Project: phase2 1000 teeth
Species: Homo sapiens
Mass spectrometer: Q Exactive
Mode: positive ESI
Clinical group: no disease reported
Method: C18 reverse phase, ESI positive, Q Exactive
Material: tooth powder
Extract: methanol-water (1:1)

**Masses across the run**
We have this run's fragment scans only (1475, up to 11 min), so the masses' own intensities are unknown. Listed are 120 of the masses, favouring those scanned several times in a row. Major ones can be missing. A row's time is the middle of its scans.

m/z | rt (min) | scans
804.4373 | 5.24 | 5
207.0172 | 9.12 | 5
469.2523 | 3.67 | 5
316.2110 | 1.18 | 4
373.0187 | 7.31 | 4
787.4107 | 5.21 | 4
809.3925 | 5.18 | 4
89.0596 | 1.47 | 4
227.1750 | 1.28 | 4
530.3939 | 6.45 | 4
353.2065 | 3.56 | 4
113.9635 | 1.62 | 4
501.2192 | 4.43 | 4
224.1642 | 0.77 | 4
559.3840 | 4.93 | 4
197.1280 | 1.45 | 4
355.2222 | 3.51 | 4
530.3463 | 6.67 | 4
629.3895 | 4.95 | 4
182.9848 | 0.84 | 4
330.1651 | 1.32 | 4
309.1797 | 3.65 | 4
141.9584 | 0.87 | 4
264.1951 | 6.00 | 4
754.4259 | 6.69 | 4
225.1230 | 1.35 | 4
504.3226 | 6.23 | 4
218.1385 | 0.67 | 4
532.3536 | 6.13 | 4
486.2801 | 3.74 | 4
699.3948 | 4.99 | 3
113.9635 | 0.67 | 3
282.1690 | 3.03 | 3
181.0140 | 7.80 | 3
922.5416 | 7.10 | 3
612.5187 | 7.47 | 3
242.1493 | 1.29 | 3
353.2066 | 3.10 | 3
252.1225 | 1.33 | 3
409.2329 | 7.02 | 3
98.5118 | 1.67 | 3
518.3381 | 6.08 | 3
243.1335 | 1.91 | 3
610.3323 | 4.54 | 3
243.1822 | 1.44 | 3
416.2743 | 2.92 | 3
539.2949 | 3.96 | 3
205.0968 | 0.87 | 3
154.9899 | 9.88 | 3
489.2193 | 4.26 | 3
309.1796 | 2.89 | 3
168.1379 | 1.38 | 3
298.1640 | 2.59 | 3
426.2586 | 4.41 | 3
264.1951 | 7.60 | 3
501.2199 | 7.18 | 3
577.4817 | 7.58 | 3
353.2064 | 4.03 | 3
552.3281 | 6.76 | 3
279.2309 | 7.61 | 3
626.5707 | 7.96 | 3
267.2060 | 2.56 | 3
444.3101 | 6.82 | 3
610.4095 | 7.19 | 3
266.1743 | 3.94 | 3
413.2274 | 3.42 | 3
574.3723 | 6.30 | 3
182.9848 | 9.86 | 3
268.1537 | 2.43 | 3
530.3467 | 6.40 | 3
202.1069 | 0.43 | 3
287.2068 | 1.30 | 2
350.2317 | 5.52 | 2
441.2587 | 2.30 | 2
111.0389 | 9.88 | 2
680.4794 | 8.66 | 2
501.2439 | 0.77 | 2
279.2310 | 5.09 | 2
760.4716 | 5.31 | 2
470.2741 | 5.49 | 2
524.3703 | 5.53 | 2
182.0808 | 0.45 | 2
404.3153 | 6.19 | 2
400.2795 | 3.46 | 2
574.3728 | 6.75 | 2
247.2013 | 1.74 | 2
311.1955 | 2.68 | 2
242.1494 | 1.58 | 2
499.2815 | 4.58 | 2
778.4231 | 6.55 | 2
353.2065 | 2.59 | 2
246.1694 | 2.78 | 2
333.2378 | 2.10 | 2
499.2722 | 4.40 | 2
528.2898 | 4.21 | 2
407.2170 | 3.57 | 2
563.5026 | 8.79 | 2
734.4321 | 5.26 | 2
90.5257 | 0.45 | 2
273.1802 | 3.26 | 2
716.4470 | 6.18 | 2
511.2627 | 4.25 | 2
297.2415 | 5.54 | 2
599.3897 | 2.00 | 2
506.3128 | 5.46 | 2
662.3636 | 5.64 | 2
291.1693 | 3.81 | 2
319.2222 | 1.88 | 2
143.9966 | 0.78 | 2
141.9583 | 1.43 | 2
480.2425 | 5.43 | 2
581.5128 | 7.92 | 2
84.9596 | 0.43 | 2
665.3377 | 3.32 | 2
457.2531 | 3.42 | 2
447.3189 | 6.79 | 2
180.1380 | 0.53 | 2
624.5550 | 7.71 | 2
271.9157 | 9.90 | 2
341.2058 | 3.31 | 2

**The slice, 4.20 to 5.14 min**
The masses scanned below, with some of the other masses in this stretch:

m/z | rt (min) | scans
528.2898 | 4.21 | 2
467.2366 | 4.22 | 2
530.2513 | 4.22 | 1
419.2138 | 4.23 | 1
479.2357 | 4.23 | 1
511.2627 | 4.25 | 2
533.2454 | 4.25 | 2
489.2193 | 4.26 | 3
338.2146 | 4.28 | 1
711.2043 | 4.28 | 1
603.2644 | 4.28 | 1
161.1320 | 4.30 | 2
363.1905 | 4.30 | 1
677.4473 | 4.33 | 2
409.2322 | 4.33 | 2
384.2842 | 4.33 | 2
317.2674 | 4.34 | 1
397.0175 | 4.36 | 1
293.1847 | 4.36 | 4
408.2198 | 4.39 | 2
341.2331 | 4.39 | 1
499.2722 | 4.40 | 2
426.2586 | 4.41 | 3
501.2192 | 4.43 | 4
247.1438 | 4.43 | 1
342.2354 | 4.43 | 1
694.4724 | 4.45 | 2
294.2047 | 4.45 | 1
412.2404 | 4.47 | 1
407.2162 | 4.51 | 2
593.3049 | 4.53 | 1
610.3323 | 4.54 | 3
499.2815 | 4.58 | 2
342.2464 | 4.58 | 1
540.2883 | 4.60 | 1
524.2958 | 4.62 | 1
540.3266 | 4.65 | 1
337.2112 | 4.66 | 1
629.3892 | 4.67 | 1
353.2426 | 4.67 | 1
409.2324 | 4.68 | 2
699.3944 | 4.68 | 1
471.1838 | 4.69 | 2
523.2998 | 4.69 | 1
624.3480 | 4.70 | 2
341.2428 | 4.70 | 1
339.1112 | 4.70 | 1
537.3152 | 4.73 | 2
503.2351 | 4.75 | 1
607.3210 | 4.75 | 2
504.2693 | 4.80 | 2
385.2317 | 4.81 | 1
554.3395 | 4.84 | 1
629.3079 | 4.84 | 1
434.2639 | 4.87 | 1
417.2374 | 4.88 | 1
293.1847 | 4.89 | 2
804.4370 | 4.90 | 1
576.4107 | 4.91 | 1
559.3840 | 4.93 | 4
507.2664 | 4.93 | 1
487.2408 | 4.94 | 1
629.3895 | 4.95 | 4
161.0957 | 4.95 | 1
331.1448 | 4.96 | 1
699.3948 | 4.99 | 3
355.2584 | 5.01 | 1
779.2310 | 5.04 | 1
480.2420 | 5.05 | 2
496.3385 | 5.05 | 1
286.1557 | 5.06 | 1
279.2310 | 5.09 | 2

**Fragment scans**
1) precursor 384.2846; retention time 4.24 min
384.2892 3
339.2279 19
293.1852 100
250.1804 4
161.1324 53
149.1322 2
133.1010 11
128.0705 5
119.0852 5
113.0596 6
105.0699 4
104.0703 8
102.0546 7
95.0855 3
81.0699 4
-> Best ion formula, uncertain: C20H38N3O4+. This ion alone may not settle the call. Much of the strong signal is not assigned to this ion.

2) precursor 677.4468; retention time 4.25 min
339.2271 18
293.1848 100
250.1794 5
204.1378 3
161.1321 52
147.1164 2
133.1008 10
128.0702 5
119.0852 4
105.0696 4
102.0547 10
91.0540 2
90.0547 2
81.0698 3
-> Small ions: 161.1321 C12H17+, 133.1008 C10H13+, 102.0547 C4H8NO2+. Ranked ion formulas (unconfirmed): C36H61N4O8+, score 0.11.

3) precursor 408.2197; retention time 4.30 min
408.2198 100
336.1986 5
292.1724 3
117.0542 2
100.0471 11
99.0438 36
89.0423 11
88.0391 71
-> Ion C21H31N2O6+, likely [M+H]+ of C21H30N2O6; structure open. What was isolated is the M+1 isotope of that ion.

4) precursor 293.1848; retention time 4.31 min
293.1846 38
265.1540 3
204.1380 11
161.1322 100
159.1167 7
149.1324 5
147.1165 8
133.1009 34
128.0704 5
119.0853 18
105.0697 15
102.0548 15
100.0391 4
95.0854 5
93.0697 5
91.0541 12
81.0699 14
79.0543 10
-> Best ion formula, uncertain: C16H25N2O3+.
Annotated peaks:
79.0543 = C6H7+
81.0699 = C6H9+
91.0541 = C7H7+
93.0697 = C7H9+
95.0854 = C7H11+ loss of C9H14N2O3
102.0548 = C4H8NO2+ loss of C12H17NO
105.0697 = C8H9+ loss of C8H16N2O3
119.0853 = C9H11+ loss of C7H14N2O3
128.0704 = C6H10NO2+ loss of C10H15NO
133.1009 = C10H13+ loss of C6H12N2O3
147.1165 = C11H15+ loss of C5H10N2O3
149.1324 = C11H17+ loss of C5H8N2O3
159.1167 = C12H15+ loss of C4H10N2O3
161.1322 = C12H17+ loss of C4H8N2O3
204.1380 = C13H18NO+ loss of C3H7NO2
293.1846 = C16H25N2O3+ (precursor)

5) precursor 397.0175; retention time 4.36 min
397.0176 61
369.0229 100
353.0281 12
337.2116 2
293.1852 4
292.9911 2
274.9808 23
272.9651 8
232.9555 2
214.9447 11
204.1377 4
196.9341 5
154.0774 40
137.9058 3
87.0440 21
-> Losses from the precursor: CO to 369.0229, CO2 to 353.0281. Small ions: 87.0440 C4H7O2+. Ranked ion formulas (unconfirmed): C19H14BrN2O3+, score 0.15.

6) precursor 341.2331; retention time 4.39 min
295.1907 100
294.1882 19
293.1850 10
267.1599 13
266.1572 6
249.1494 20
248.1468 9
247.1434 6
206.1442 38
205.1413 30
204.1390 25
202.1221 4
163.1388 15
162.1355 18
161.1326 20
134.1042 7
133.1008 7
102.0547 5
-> Losses from the precursor: C2H6O to 295.1907. Small ions: 161.1326 C12H17+, 133.1008 C10H13+.

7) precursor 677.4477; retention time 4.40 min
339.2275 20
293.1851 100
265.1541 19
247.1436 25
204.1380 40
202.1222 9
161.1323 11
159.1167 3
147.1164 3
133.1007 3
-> Small ions: 161.1323 C12H17+. Ranked ion formulas (unconfirmed): C36H61N4O8+, score 0.10.

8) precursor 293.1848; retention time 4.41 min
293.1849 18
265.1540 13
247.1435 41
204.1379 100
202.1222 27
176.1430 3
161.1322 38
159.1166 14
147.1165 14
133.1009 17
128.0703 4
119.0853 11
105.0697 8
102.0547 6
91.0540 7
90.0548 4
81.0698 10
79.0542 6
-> Best ion formula, uncertain: C16H25N2O3+.
Annotated peaks:
79.0542 = C6H7+
81.0698 = C6H9+
91.0540 = C7H7+
102.0547 = C4H8NO2+ loss of C12H17NO
105.0697 = C8H9+ loss of C8H16N2O3
119.0853 = C9H11+ loss of C7H14N2O3
133.1009 = C10H13+ loss of C6H12N2O3
147.1165 = C11H15+ loss of C5H10N2O3
159.1166 = C12H15+ loss of C4H10N2O3
161.1322 = C12H17+ loss of C4H8N2O3
202.1222 = C13H16NO+ loss of C3H9NO2
204.1379 = C13H18NO+ loss of C3H7NO2
247.1435 = C14H19N2O2+ loss of C2H6O
265.1540 = C14H21N2O3+ loss of C2H4
293.1849 = C16H25N2O3+ (precursor)

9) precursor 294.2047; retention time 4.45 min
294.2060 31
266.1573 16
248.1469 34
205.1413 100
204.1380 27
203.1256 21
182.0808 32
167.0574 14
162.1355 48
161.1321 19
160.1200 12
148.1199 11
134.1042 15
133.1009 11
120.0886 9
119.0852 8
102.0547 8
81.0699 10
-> Small ions: 161.1321 C12H17+, 133.1009 C10H13+, 119.0852 C9H11+, 102.0547 C4H8NO2+, 81.0699 C6H9+.

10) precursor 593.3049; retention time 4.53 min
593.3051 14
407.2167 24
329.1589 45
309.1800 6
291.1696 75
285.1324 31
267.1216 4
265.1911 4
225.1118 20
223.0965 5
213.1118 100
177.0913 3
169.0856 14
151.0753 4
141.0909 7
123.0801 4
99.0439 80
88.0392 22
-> Best ion formula, uncertain: C30H45N2O10+.
Annotated peaks:
88.0392 = C3H6NO2+
99.0439 = C5H7O2+
141.0909 = C8H13O2+
169.0856 = C9H13O3+
213.1118 = C11H17O4+
223.0965 = C12H15O4+
225.1118 = C12H17O4+
285.1324 = C14H21O6+
291.1696 = C16H23N2O3+
309.1800 = C16H25N2O4+
329.1589 = C16H25O7+
407.2167 = C21H31N2O6+ loss of C9H14O4
593.3051 = C30H45N2O10+ (precursor)

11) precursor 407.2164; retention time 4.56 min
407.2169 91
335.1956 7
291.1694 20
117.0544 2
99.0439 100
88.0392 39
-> Ion C21H31N2O6+, likely [M+H]+ of C21H30N2O6; structure open.
Annotated peaks:
88.0392 = C3H6NO2+
99.0439 = C5H7O2+
291.1694 = C16H23N2O3+ loss of C5H8O3
335.1956 = C18H27N2O4+ loss of C3H4O2
407.2169 = C21H31N2O6+ (precursor)

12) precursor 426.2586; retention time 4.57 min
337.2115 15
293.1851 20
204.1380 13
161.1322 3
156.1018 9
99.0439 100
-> Ion C21H36N3O6+, likely [M+NH4]+ of C21H32N2O6; structure open.
Annotated peaks:
99.0439 = C5H7O2+
156.1018 = C8H14NO2+
204.1380 = C13H18NO+
293.1851 = C16H25N2O3+ loss of C5H11NO3
337.2115 = C18H29N2O4+ loss of C3H7NO2

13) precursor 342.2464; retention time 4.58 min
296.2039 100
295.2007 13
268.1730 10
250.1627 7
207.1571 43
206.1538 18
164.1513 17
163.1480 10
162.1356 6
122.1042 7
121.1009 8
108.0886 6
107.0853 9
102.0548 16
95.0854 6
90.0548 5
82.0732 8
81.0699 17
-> Losses from the precursor: C2H6O to 296.2039. Small ions: 163.1480 C12H19+, 121.1009 C9H13+, 107.0853 C8H11+, 102.0548 C4H8NO2+, 95.0854 C7H11+, 81.0699 C6H9+.

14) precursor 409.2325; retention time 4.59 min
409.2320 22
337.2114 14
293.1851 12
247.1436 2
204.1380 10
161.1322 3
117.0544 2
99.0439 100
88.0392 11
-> Ion C21H33N2O6+, likely [M+H]+ of C21H32N2O6; structure open.
Annotated peaks:
88.0392 = C3H6NO2+
99.0439 = C5H7O2+
204.1380 = C13H18NO+
293.1851 = C16H25N2O3+ loss of C5H8O3
337.2114 = C18H29N2O4+ loss of C3H4O2
409.2320 = C21H33N2O6+ (precursor)

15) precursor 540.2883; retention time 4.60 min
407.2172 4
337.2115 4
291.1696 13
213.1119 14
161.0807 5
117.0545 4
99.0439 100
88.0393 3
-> Best ion formula, uncertain: C24H43N3NaO9+. This ion alone may not settle the call.
Annotated peaks:
99.0439 = C5H7O2+
161.0807 = C7H13O4+
213.1119 = C11H17O4+
291.1696 = C16H23N2O3+
337.2115 = C18H29N2O4+

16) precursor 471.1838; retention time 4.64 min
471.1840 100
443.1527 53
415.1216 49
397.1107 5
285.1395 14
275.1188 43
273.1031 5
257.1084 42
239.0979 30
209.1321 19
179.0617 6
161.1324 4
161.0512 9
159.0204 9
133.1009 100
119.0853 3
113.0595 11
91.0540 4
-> Losses from the precursor: C2H4 to 443.1527, C4H8 to 415.1216. Small ions: 133.1009 C10H13+, 113.0595 C6H9O2+.

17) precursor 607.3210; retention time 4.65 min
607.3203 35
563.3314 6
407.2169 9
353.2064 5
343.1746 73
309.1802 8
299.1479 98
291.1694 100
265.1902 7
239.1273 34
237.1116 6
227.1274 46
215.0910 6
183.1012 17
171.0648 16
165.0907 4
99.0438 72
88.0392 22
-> Best ion formula, uncertain: C31H47N2O10+.
Annotated peaks:
88.0392 = C3H6NO2+
99.0438 = C5H7O2+
165.0907 = C10H13O2+
171.0648 = C8H11O4+
183.1012 = C10H15O3+
215.0910 = C10H15O5+
227.1274 = C12H19O4+
237.1116 = C13H17O4+
239.1273 = C13H19O4+
265.1902 = C15H25N2O2+
291.1694 = C16H23N2O3+
299.1479 = C15H23O6+
309.1802 = C16H25N2O4+
343.1746 = C17H27O7+
353.2064 = C18H29N2O5+
407.2169 = C21H31N2O6+
563.3314 = C30H47N2O8+ loss of CO2
607.3203 = C31H47N2O10+ (precursor)

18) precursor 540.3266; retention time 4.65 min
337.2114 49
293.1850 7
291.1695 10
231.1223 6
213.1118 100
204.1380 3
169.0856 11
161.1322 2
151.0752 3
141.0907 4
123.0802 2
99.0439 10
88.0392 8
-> Ranked ion formulas (unconfirmed): C27H46N3O8+, score 0.69. If right, neutral C27H45N3O8, [M+H]+. If C27H46N3O8+: fragment formulas: 337.2114 C18H29N2O4+, 293.1850 C16H25N2O3+, 291.1695 C16H23N2O3+, 231.1223 C11H19O5+, 213.1118 C11H17O4+, 169.0856 C9H13O3+, 141.0907 C8H13O2+, 99.0439 C5H7O2+, 88.0392 C3H6NO2+.

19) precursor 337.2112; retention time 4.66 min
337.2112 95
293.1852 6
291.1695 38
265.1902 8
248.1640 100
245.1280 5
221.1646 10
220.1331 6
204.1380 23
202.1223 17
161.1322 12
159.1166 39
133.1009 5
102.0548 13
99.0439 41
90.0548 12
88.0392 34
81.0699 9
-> Ion C18H29N2O4+, likely [M+H]+ of C18H28N2O4; structure open.
Annotated peaks:
81.0699 = C6H9+
88.0392 = C3H6NO2+
90.0548 = C3H8NO2+
99.0439 = C5H7O2+
102.0548 = C4H8NO2+
133.1009 = C10H13+
159.1166 = C12H15+ loss of C6H14N2O4
161.1322 = C12H17+ loss of C6H12N2O4
202.1223 = C13H16NO+ loss of C5H13NO3
204.1380 = C13H18NO+ loss of C5H11NO3
220.1331 = C13H18NO2+ loss of C5H11NO2
221.1646 = C13H21N2O+ loss of C5H8O3
248.1640 = C15H22NO2+ loss of C3H7NO2
265.1902 = C15H25N2O2+ loss of C3H4O2
291.1695 = C16H23N2O3+ loss of C2H6O
293.1852 = C16H25N2O3+ loss of C2H4O
337.2112 = C18H29N2O4+ (precursor)

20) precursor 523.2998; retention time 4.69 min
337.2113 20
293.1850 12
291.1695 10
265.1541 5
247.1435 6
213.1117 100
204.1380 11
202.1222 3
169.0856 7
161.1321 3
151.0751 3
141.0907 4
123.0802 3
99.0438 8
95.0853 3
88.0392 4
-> Small ions: 99.0438 C5H7O2+. Ranked ion formulas (unconfirmed): C27H43N2O8+, score 0.44.

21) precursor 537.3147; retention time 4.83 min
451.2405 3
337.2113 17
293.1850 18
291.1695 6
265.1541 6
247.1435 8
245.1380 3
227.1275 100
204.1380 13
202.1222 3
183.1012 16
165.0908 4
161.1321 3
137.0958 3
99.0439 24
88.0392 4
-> Best ion formula, uncertain: C28H45N2O8+.
Annotated peaks:
99.0439 = C5H7O2+
183.1012 = C10H15O3+
204.1380 = C13H18NO+
227.1275 = C12H19O4+
247.1435 = C14H19N2O2+
265.1541 = C14H21N2O3+
291.1695 = C16H23N2O3+
293.1850 = C16H25N2O3+
337.2113 = C18H29N2O4+

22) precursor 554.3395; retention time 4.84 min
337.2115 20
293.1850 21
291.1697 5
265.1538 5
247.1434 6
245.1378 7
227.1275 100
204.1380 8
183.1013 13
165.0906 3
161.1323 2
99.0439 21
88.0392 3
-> Small ions: 99.0439 C5H7O2+. Ranked ion formulas (unconfirmed): C28H48N3O8+, score 0.15.

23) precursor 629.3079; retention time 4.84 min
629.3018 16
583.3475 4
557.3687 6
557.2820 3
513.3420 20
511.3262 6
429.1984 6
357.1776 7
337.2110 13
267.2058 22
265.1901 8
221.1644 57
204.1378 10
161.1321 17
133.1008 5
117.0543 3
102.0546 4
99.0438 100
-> Small ions: 161.1321 C12H17+. Ranked ion formulas (unconfirmed): C30H49N2O10S+, score 0.09.

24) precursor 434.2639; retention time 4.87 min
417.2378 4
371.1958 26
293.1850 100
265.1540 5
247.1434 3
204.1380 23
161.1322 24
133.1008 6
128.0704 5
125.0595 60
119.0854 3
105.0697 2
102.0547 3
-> Ion C23H36N3O5+, likely [M+NH4]+ of C23H32N2O5; structure open.
Annotated peaks:
125.0595 = C7H9O2+
128.0704 = C6H10NO2+
133.1008 = C10H13+
161.1322 = C12H17+
204.1380 = C13H18NO+
265.1540 = C14H21N2O3+ loss of C9H15NO2
293.1850 = C16H25N2O3+ loss of C7H11NO2
371.1958 = C21H27N2O4+

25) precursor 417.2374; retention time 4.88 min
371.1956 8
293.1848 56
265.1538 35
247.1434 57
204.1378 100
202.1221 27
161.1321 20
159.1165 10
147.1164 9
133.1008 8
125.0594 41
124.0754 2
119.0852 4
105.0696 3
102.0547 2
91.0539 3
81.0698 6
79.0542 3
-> Elutes with scan 24, and together they fit one molecule, C23H32N2O5, as [M+NH4]+ there and [M+H]+ here. So this ion is probably C23H33N2O5+.
Annotated peaks:
81.0698 = C6H9+
119.0852 = C9H11+
125.0594 = C7H9O2+
133.1008 = C10H13+
147.1164 = C11H15+
159.1165 = C12H15+
161.1321 = C12H17+
202.1221 = C13H16NO+
204.1378 = C13H18NO+
247.1434 = C14H19N2O2+ loss of C9H14O3
265.1538 = C14H21N2O3+ loss of C9H12O2
293.1848 = C16H25N2O3+ loss of C7H8O2
371.1956 = C21H27N2O4+ loss of C2H6O

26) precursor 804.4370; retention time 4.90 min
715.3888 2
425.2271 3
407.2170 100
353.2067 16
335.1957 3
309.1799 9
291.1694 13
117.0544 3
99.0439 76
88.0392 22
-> Best ion formula, uncertain: C40H62N5O12+.
Annotated peaks:
88.0392 = C3H6NO2+
99.0439 = C5H7O2+
291.1694 = C16H23N2O3+
309.1799 = C16H25N2O4+
353.2067 = C18H29N2O5+
407.2170 = C21H31N2O6+

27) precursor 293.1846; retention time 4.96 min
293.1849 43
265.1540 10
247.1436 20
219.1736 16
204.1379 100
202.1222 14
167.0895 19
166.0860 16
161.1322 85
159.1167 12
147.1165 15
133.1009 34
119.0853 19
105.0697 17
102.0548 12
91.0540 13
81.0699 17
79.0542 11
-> Best ion formula, uncertain: C16H25N2O3+.
Annotated peaks:
79.0542 = C6H7+
81.0699 = C6H9+
91.0540 = C7H7+
102.0548 = C4H8NO2+ loss of C12H17NO
105.0697 = C8H9+ loss of C8H16N2O3
119.0853 = C9H11+ loss of C7H14N2O3
133.1009 = C10H13+ loss of C6H12N2O3
147.1165 = C11H15+ loss of C5H10N2O3
159.1167 = C12H15+ loss of C4H10N2O3
161.1322 = C12H17+ loss of C4H8N2O3
166.0860 = C9H12NO2+ loss of C7H13NO
202.1222 = C13H16NO+ loss of C3H9NO2
204.1379 = C13H18NO+ loss of C3H7NO2
219.1736 = C15H23O+ loss of CH2N2O2
247.1436 = C14H19N2O2+ loss of C2H6O
265.1540 = C14H21N2O3+ loss of C2H4
293.1849 = C16H25N2O3+ (precursor)

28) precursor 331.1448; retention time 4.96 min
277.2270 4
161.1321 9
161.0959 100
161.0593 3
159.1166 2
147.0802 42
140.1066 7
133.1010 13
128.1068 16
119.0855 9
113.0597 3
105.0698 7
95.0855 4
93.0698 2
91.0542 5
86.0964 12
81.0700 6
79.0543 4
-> Small ions: 161.1321 C12H17+, 133.1010 C10H13+, 128.1068 C7H14NO+, 119.0855 C9H11+, 105.0698 C8H9+, 91.0542 C7H7+, 86.0964 C5H12N+, 81.0700 C6H9+. Ranked ion formulas (unconfirmed): C18H20FN2O3+, score 0.12.

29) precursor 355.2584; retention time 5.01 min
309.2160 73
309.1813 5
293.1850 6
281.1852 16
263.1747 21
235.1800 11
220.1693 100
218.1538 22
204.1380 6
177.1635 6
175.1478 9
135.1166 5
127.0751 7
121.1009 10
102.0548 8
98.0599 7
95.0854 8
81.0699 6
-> Best ion formula, uncertain: C19H35N2O4+.
Annotated peaks:
81.0699 = C6H9+
95.0854 = C7H11+
98.0599 = C5H8NO+
102.0548 = C4H8NO2+
121.1009 = C9H13+
127.0751 = C7H11O2+
135.1166 = C10H15+
175.1478 = C13H19+ loss of C6H16N2O4
177.1635 = C13H21+ loss of C6H14N2O4
220.1693 = C14H22NO+ loss of C5H13NO3
235.1800 = C14H23N2O+ loss of C5H12O3
281.1852 = C15H25N2O3+ loss of C4H10O
293.1850 = C16H25N2O3+
309.2160 = C17H29N2O3+ loss of C2H6O

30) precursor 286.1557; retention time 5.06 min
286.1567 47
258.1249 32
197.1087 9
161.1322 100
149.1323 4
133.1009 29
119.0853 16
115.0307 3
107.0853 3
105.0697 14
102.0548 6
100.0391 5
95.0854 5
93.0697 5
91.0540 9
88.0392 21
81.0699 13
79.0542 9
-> Losses from the precursor: C2H4 to 258.1249. Small ions: 161.1322 C12H17+, 133.1009 C10H13+, 119.0853 C9H11+, 105.0697 C8H9+, 102.0548 C4H8NO2+, 100.0391 C4H6NO2+, 91.0540 C7H7+, 88.0392 C3H6NO2+, 81.0699 C6H9+, 79.0542 C6H7+.

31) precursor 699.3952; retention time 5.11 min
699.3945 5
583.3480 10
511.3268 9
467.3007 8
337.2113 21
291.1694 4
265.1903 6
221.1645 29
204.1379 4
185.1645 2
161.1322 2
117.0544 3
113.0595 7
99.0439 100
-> Small ions: 113.0595 C6H9O2+, 99.0439 C5H7O2+.

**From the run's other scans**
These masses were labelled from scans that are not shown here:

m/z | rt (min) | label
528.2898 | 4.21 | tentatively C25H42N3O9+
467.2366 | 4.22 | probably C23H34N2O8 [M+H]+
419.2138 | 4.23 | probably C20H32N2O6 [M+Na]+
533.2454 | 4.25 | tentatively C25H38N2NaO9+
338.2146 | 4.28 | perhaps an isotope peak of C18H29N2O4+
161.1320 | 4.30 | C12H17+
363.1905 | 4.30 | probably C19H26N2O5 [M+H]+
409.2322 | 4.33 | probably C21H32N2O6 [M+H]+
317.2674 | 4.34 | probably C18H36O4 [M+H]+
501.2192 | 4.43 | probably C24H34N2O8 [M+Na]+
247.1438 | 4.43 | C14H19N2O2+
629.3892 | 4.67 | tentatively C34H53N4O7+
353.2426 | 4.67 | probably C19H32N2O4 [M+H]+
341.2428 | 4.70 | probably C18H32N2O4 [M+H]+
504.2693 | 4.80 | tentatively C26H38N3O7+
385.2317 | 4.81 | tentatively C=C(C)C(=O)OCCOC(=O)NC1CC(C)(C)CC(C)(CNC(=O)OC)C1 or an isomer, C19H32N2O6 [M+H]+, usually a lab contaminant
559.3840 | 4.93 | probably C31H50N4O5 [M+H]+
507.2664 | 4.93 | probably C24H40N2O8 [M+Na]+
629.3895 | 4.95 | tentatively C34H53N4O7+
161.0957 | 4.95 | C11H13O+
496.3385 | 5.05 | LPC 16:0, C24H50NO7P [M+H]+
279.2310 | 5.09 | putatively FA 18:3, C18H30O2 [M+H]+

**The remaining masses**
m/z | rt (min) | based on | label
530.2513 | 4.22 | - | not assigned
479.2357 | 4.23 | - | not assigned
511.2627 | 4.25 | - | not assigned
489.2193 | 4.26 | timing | probably [M+Na]+ of the molecule that gives 467.2366 (C23H34N2O8)
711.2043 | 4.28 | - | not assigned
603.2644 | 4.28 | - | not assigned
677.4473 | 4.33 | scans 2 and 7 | not assigned
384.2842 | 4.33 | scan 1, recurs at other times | tentatively C20H38N3O4+ (the spectrum may be mixed) (perhaps background, or a peak's tail)
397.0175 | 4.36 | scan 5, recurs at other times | not assigned (perhaps background, or a peak's tail)
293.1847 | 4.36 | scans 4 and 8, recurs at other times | tentatively C16H25N2O3+ (perhaps background, or a peak's tail)
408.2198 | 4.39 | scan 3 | perhaps an isotope peak of C21H31N2O6+
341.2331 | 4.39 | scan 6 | not assigned
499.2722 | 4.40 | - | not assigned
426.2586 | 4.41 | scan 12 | probably C21H32N2O6 [M+NH4]+
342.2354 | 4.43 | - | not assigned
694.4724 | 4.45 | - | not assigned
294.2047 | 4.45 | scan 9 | not assigned
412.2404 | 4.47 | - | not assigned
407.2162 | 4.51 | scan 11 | probably C21H30N2O6 [M+H]+
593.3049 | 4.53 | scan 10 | tentatively C30H45N2O10+
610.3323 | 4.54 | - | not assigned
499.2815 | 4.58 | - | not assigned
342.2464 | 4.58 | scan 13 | not assigned
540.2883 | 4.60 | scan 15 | tentatively C24H43N3NaO9+
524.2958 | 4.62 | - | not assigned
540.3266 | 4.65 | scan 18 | not assigned
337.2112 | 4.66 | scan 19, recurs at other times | probably C18H28N2O4 [M+H]+ (perhaps background, or a peak's tail)
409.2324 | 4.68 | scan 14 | probably C21H32N2O6 [M+H]+
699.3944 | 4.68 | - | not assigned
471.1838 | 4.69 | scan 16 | not assigned
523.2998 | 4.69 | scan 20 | not assigned
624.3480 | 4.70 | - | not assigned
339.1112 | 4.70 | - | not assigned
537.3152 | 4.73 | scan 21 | tentatively C28H45N2O8+
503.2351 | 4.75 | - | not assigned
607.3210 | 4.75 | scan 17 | tentatively C31H47N2O10+
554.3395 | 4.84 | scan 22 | not assigned
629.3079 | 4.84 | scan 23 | not assigned
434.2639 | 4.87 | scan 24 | probably C23H32N2O5 [M+NH4]+
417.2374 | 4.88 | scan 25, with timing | probably [M+H]+ of the molecule that gives 434.2639 (C23H32N2O5)
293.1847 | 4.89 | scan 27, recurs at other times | tentatively C16H25N2O3+ (perhaps background, or a peak's tail)
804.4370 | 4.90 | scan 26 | tentatively C40H62N5O12+
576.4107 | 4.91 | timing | probably [M+NH4]+ of the molecule that gives 559.3840 (C31H50N4O5)
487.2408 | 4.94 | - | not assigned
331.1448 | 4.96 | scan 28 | not assigned
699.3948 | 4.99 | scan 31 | not assigned
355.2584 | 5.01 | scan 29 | tentatively C19H35N2O4+
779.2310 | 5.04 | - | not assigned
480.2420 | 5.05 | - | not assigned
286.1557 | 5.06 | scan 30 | not assigned

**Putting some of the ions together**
- At 4.22 min, 2 masses probably come from one molecule, C23H34N2O8: 467.2366 [M+H]+ and 489.2193 [M+Na]+.
- At 4.87 min, 2 masses probably come from one molecule, C23H32N2O5: 434.2639 [M+NH4]+ and 417.2374 [M+H]+.
- At 4.93 min, 2 masses probably come from one molecule, C31H50N4O5: 559.3840 [M+H]+ and 576.4107 [M+NH4]+.